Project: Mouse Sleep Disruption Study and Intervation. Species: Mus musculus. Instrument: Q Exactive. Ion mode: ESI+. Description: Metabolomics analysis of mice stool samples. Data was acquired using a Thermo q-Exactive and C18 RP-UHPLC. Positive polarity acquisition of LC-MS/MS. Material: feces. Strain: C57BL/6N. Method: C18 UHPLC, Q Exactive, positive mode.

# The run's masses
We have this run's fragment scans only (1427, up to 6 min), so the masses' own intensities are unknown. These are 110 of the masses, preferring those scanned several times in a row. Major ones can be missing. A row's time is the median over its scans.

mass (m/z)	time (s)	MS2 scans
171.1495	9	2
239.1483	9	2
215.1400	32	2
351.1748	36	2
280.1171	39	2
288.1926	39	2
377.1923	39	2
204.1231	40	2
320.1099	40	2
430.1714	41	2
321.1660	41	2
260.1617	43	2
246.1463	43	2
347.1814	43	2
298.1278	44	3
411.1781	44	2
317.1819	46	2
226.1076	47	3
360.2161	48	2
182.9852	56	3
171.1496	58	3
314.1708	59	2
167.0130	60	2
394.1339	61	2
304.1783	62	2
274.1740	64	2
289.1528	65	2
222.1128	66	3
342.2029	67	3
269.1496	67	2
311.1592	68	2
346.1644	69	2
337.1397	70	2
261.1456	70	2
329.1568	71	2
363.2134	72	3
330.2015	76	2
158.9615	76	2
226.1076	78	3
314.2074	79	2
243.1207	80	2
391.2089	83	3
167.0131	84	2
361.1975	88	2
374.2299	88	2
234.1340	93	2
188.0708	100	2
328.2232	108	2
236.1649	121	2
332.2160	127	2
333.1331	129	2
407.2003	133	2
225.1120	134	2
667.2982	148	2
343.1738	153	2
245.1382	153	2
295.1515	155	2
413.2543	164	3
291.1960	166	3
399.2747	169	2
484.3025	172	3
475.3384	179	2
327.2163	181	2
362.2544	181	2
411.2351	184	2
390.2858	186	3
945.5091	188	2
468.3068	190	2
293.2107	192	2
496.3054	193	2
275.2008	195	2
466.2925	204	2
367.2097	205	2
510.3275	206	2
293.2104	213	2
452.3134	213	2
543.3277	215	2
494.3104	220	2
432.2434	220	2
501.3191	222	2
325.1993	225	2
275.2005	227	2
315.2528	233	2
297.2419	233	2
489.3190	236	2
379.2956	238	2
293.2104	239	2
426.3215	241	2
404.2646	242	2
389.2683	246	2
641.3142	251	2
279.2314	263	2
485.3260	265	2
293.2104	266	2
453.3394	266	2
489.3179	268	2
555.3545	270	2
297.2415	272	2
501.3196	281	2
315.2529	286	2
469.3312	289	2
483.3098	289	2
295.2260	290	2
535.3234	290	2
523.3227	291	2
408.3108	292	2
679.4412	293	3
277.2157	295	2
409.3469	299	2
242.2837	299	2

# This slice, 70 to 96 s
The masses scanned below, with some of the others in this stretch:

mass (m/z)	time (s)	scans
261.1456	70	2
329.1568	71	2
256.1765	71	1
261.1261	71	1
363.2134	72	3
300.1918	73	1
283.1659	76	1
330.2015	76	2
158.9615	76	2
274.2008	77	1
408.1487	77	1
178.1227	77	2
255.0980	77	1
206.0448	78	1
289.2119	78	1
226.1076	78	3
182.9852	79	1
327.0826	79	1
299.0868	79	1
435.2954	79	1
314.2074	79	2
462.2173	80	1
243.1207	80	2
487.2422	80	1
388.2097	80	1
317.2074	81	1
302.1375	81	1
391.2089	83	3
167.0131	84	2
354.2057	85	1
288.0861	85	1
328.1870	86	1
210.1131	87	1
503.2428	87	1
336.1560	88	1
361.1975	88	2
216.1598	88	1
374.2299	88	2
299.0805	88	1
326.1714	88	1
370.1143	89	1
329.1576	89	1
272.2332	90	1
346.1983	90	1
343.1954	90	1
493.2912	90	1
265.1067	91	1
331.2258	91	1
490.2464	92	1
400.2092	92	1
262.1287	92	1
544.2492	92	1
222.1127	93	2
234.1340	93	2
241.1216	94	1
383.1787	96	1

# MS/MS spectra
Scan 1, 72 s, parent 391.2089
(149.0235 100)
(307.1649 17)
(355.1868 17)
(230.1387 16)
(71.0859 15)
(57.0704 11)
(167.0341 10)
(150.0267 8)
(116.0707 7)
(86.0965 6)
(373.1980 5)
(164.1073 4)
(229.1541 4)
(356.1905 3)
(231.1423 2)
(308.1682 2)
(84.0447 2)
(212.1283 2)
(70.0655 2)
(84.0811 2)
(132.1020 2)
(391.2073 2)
Precursor loses 2 H2O to 355.1868. Small ions: 116.0707 C5H10NO2+, 86.0965 C5H12N+, 71.0859 C5H11+, 57.0704 C4H9+. No confident formula. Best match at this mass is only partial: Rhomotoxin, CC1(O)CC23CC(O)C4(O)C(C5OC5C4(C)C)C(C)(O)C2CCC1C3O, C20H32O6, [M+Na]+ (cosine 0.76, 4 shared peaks).

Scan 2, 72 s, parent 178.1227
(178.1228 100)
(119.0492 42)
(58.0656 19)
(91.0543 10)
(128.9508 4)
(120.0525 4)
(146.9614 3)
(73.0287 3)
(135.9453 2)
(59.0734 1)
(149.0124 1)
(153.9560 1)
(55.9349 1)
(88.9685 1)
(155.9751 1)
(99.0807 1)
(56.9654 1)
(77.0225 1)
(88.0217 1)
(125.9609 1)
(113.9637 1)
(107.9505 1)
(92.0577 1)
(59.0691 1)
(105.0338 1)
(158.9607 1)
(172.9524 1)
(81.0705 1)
Precursor loses C3H9N to 119.0492. [M]+ of C11H16NO, probably trimethyl(phenacyl)azanium, C[N+](C)(C)CC(=O)c1ccccc1. Confidence 0.76.
Possible structures for C11H16NO [M]+ (probability): 0.76 trimethyl(phenacyl)azanium, C[N+](C)(C)CC(=O)c1ccccc1 | 0.24 none of these

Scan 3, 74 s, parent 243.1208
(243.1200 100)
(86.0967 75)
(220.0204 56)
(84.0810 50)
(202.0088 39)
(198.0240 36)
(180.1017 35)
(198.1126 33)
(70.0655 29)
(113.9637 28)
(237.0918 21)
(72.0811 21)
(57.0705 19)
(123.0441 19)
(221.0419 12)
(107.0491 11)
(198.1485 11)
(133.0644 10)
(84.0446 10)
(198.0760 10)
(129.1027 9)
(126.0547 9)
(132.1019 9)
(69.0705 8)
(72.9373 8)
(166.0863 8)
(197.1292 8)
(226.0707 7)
Small ions: 86.0967 C5H12N+, 84.0810 C5H10N+, 72.0811 C4H10N+, 70.0655 C4H8N+, 57.0705 C4H9+. Possible markers: 86.0967 (leucine or isoleucine immonium), 84.0810 (lysine or pipecolate immonium), 70.0655 (proline immonium). No confident formula. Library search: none.

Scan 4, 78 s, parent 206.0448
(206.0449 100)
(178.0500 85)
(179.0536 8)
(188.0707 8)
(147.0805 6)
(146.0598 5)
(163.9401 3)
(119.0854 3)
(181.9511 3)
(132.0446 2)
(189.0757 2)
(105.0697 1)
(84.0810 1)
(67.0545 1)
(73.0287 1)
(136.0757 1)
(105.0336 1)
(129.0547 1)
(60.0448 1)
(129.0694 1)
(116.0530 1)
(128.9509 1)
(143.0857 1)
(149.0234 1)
Precursor loses CO to 178.0500. [M+H]+ of C10H7NO4, probably xanthurenic acid, O=C(O)c1cc(O)c2cccc(O)c2n1. Confidence 0.72. Likely class: Quinolines and derivatives.
Possible structures for C10H7NO4 [M+H]+ (probability): 0.72 xanthurenic acid, O=C(O)c1cc(O)c2cccc(O)c2n1 | 0.28 none of these

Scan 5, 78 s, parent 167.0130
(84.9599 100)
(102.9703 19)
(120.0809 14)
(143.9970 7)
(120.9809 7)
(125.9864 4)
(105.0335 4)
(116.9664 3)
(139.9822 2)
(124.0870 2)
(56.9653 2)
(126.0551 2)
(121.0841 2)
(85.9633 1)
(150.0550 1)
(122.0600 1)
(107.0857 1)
Reads as calcium adduct ion (CaC5H7N2O2+). Confidence 0.86.

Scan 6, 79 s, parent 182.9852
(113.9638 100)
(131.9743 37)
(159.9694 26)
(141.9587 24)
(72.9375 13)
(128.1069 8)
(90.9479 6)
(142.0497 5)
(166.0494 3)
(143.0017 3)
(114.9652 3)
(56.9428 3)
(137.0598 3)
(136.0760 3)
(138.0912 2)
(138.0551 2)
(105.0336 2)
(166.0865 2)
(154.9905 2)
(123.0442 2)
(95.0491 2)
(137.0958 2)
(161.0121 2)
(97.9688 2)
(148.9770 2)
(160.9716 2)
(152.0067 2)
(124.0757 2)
Reads as inorganic or metal-containing ion. Confidence 0.80.

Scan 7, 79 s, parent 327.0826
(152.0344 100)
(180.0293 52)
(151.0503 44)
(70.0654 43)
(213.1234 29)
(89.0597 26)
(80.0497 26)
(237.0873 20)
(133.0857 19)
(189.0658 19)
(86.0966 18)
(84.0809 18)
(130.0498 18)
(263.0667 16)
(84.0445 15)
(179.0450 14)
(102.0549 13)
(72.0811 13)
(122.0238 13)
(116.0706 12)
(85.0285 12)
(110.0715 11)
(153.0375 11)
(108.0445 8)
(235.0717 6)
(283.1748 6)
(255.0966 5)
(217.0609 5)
Likely formula C13H14N2O8 ([M+H]+, ion C13H15N2O8+). Confidence 0.96. Likely class: Carboxylic acids and derivatives.

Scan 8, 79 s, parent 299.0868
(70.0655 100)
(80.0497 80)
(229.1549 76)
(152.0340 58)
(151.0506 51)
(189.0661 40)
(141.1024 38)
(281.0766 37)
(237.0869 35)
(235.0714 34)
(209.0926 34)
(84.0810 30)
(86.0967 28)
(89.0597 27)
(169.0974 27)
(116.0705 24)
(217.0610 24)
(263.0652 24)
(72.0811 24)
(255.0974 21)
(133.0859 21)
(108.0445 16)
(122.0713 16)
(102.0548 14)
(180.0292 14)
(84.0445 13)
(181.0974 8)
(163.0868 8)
Precursor loses H2O to 281.0766, 2 H2O to 263.0652, CO2 to 255.0974, CH2O2 + H2O to 235.0714. Ion formula probably C12H15N2O7+. Confidence 0.69.

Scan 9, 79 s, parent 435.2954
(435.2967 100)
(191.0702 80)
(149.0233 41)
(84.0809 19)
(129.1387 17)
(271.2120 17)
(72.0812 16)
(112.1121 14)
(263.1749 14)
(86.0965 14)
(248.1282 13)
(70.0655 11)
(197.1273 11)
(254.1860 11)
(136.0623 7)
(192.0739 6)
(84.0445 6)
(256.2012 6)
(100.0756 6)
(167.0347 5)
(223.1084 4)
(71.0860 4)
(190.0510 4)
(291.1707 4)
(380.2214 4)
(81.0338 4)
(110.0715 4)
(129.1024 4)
Ion formula probably C23H39N4O4+. This scan alone may not settle the call. Confidence 0.59.

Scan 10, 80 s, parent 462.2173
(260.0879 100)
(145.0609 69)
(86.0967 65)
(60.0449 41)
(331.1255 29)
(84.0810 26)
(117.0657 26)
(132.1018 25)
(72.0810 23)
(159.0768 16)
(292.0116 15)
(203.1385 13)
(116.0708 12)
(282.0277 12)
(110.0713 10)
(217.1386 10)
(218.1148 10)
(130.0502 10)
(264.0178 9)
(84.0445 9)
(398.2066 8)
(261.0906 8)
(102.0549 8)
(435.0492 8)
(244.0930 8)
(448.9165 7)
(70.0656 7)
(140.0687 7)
Likely formula C18H31N5O9 ([M+H]+, ion C18H32N5O9+). Confidence 0.96. Likely class: Carboxylic acids and derivatives.

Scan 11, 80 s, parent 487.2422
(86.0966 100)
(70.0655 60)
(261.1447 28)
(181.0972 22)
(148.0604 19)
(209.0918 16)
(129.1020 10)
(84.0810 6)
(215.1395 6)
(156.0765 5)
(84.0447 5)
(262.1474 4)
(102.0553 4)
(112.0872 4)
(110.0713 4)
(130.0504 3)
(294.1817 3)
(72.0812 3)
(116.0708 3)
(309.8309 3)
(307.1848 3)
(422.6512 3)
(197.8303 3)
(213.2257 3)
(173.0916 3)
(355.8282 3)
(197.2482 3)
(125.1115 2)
Likely formula C21H34N4O9 ([M+H]+, ion C21H35N4O9+). Confidence 0.91.
Possible structures for C21H34N4O9 [M+H]+ (probability): 0.07 CC(C)CC(NC(=O)C1CCCN1C(=O)C(N)CCC(=O)O)C(=O)NC(CCC(=O)O)C(=O)O (in silico) | 0.03 CCC(C)C(NC(=O)C1CCCN1C(=O)C(N)CCC(=O)O)C(=O)NC(CCC(=O)O)C(=O)O (in silico) | 0.90 none of these

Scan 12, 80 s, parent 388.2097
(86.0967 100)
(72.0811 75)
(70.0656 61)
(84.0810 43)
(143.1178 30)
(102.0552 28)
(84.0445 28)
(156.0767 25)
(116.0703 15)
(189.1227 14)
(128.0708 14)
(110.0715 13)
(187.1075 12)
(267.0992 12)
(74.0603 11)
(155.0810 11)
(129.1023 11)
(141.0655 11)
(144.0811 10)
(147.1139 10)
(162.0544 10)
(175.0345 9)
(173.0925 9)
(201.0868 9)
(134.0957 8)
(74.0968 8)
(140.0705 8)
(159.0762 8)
Small ions: 102.0552 C4H8NO2+, 86.0967 C5H12N+, 84.0810 C5H10N+, 72.0811 C4H10N+, 70.0656 C4H8N+. Possible markers: 86.0967 (leucine or isoleucine immonium), 84.0810 (lysine or pipecolate immonium), 70.0656 (proline immonium). No confident formula. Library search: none.

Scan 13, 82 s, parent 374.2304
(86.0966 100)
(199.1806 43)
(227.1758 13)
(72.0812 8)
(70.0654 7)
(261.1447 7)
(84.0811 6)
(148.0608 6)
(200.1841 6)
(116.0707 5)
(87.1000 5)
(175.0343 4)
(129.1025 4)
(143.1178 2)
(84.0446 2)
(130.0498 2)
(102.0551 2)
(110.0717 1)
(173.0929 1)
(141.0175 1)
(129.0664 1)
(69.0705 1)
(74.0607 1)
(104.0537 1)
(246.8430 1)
[M+H]+ of C17H31N3O6; a weak lead is Ile-Ile-Glu, CCC(C)C(N)C(=O)NC(C(=O)NC(CCC(=O)O)C(=O)O)C(C)CC or something close to it. Confidence 0.51.
Possible structures for C17H31N3O6 [M+H]+ (probability): 0.16 Ile-Ile-Glu, CCC(C)C(N)C(=O)NC(C(=O)NC(CCC(=O)O)C(=O)O)C(C)CC | 0.10 Leu-Leu-Glu, CC(C)CC(N)C(=O)NC(CC(C)C)C(=O)NC(CCC(=O)O)C(=O)O | 0.07 Ile-Leu-Glu, CCC(C)C(N)C(=O)NC(CC(C)C)C(=O)NC(CCC(=O)O)C(=O)O | 0.05 Leu-Ile-Glu, CCC(C)C(NC(=O)C(N)CC(C)C)C(=O)NC(CCC(=O)O)C(=O)O | 0.62 none of these

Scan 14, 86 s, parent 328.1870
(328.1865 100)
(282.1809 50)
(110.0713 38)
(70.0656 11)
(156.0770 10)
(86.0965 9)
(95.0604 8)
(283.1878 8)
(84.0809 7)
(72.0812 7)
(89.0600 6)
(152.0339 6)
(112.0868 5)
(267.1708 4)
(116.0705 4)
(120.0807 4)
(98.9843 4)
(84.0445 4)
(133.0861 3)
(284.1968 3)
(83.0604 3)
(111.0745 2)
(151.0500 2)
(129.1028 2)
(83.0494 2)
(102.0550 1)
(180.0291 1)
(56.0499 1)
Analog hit: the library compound | CCCCCCCCC(=O)NC(Cc1c[nH]cn1)C(=O)O | [M+H]+ | delta +31.9898 | +O2. So [M+H]+ of C15H25N3O5. The formula is firmer than the structure.

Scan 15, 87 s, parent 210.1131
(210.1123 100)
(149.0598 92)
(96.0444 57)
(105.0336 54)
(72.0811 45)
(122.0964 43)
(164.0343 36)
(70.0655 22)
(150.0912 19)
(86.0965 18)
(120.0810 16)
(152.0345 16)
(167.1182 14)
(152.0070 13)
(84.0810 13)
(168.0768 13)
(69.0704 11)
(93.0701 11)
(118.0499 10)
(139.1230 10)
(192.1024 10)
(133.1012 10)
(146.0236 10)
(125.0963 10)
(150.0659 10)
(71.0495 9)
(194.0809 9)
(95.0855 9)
Ion formula C11H16NO3+; adduct and structure open. Confidence 0.99.
Possible structures for C11H15NO3 [M+H]+ (probability): 0.18 N,N-bis(2-hydroxyethyl)benzamide, O=C(c1ccccc1)N(CCO)CCO | 0.82 none of these

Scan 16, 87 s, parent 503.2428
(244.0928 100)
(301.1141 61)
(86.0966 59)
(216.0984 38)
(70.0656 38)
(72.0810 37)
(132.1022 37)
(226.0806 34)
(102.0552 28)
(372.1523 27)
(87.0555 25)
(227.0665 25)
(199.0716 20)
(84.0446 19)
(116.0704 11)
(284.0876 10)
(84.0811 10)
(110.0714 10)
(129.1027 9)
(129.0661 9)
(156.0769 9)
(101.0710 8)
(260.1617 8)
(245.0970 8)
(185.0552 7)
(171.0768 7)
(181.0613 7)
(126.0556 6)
Likely formula C20H34N6O9 ([M+H]+, ion C20H35N6O9+). Confidence 0.95.

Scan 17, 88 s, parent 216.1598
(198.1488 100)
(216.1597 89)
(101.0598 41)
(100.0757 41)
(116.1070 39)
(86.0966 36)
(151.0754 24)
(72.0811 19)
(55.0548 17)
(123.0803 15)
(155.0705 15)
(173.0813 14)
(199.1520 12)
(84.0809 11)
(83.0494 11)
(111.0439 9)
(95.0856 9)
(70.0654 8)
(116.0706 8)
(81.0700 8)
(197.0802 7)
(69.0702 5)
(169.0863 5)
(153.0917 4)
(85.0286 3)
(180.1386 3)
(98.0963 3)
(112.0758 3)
Likely formula C11H21NO3 ([M+H]+, ion C11H22NO3+). Confidence 0.92.

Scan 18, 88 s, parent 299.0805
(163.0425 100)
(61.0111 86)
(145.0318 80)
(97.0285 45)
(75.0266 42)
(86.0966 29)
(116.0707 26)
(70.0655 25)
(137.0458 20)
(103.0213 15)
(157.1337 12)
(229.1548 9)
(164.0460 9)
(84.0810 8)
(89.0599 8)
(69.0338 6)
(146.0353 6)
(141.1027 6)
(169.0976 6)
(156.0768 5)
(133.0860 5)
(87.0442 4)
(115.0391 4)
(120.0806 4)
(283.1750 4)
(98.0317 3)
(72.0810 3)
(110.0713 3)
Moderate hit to 5'-Methylthioinosine, CSCC1OC(n2cnc3c(=O)nc[nH]c32)C(O)C1O; C11H14N4O4S as [M+H]+. The formula is firmer than the structure. Belongs to Nucleosides, nucleotides, and analogues > 5-deoxyribonucleosides.

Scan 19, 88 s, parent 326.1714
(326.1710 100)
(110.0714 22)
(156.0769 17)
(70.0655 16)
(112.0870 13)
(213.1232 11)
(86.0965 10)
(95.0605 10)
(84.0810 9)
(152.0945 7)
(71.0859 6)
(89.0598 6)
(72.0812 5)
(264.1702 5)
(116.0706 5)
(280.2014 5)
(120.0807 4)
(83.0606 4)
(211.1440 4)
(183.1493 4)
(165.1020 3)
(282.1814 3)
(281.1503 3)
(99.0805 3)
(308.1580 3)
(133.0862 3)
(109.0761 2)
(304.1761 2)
Likely formula C15H23N3O5 ([M+H]+, ion C15H24N3O5+). Confidence 0.81.
Possible structures for C15H23N3O5 [M+H]+ (probability): 0.18 O=C(O)CCCCCCCC(=O)NC(Cc1cnc[nH]1)C(=O)O (in silico) | 0.82 none of these

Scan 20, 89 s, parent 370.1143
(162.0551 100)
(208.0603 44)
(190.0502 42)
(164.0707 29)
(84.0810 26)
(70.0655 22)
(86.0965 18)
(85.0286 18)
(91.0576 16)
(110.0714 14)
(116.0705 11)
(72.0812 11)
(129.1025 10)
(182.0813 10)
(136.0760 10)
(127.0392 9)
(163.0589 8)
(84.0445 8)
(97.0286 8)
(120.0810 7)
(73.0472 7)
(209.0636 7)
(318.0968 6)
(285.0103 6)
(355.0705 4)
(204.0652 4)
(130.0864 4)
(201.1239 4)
Likely formula C16H19NO9 ([M+H]+, ion C16H20NO9+). Confidence 0.91.

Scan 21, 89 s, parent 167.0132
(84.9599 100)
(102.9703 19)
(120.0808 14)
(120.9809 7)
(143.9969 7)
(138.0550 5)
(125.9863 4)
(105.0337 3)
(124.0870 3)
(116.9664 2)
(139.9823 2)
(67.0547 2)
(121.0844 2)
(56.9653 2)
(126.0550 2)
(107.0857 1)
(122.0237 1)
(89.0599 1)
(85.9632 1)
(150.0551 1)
Reads as calcium adduct ion (CaC5H7N2O2+). Confidence 0.86.

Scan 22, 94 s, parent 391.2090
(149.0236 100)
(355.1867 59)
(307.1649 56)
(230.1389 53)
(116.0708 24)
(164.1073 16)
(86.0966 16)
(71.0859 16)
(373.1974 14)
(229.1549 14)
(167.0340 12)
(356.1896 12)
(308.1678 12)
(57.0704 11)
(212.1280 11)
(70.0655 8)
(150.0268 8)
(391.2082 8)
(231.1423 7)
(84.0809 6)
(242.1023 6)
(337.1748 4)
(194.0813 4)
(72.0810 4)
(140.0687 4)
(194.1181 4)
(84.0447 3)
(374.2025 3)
Precursor loses H2O to 373.1974, 2 H2O to 355.1867, C6H10O5 to 229.1549. Likely formula C17H30N2O8 ([M+H]+, ion C17H31N2O8+). Confidence 0.85. Likely class: Carboxylic acids and derivatives. This scan alone may not settle the call.
Possible structures for C17H30N2O8 [M+H]+ (probability): 0.12 CC(C)CC(NCC(=O)C(O)C(O)C(O)CO)C(=O)N1CCCC1C(=O)O (in silico) | 0.88 none of these

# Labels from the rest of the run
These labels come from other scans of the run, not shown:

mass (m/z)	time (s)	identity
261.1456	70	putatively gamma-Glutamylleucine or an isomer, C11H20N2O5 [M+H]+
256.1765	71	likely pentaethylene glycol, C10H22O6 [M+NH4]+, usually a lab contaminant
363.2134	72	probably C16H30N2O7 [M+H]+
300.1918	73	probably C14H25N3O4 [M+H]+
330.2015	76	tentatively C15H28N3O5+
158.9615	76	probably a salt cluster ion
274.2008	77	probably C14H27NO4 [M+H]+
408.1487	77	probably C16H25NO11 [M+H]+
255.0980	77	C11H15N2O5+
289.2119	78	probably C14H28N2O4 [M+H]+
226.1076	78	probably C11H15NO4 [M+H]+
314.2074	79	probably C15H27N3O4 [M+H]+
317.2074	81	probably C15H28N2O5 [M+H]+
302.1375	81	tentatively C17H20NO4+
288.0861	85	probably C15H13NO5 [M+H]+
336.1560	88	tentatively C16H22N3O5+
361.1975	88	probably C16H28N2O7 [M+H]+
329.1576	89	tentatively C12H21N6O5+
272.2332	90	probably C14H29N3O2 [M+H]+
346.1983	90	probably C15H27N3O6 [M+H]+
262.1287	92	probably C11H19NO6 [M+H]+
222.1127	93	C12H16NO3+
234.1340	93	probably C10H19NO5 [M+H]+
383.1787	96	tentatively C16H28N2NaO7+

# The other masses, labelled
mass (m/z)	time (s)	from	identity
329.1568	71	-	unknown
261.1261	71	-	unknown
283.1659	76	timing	probably [M+H-NH3]+ of the molecule that gives 300.1918 (C14H25N3O4)
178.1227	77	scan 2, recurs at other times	likely trimethyl(phenacyl)azanium, C11H16NO [M]+ (perhaps background, or a peak's tail)
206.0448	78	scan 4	likely xanthurenic acid, C10H7NO4 [M+H]+
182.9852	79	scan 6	probably an inorganic or metal-containing ion
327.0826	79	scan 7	probably C13H14N2O8 [M+H]+
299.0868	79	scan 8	tentatively C12H15N2O7+
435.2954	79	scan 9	tentatively C23H39N4O4+
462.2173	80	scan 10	probably C18H31N5O9 [M+H]+
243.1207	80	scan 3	unknown
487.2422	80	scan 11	probably C21H34N4O9 [M+H]+
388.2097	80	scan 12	unknown
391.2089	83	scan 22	probably C17H30N2O8 [M+H]+
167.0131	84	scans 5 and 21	probably a calcium adduct ion
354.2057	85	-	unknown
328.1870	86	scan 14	probably C15H25N3O5 [M+H]+
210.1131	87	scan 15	C11H16NO3+
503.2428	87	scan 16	probably C20H34N6O9 [M+H]+
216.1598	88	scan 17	probably C11H21NO3 [M+H]+
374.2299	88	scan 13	tentatively Ile-Ile-Glu or an isomer, C17H31N3O6 [M+H]+
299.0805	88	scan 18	tentatively 5'-Methylthioinosine or an isomer, C11H14N4O4S [M+H]+
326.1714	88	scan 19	probably C15H23N3O5 [M+H]+
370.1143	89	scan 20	probably C16H19NO9 [M+H]+
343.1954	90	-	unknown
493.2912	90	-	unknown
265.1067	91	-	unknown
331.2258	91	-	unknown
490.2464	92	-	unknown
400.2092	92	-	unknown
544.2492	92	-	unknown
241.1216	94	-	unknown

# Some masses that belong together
- At 73 s, 2 masses probably come from one molecule, C14H25N3O4: 300.1918 [M+H]+ and 283.1659 [M+H-NH3]+.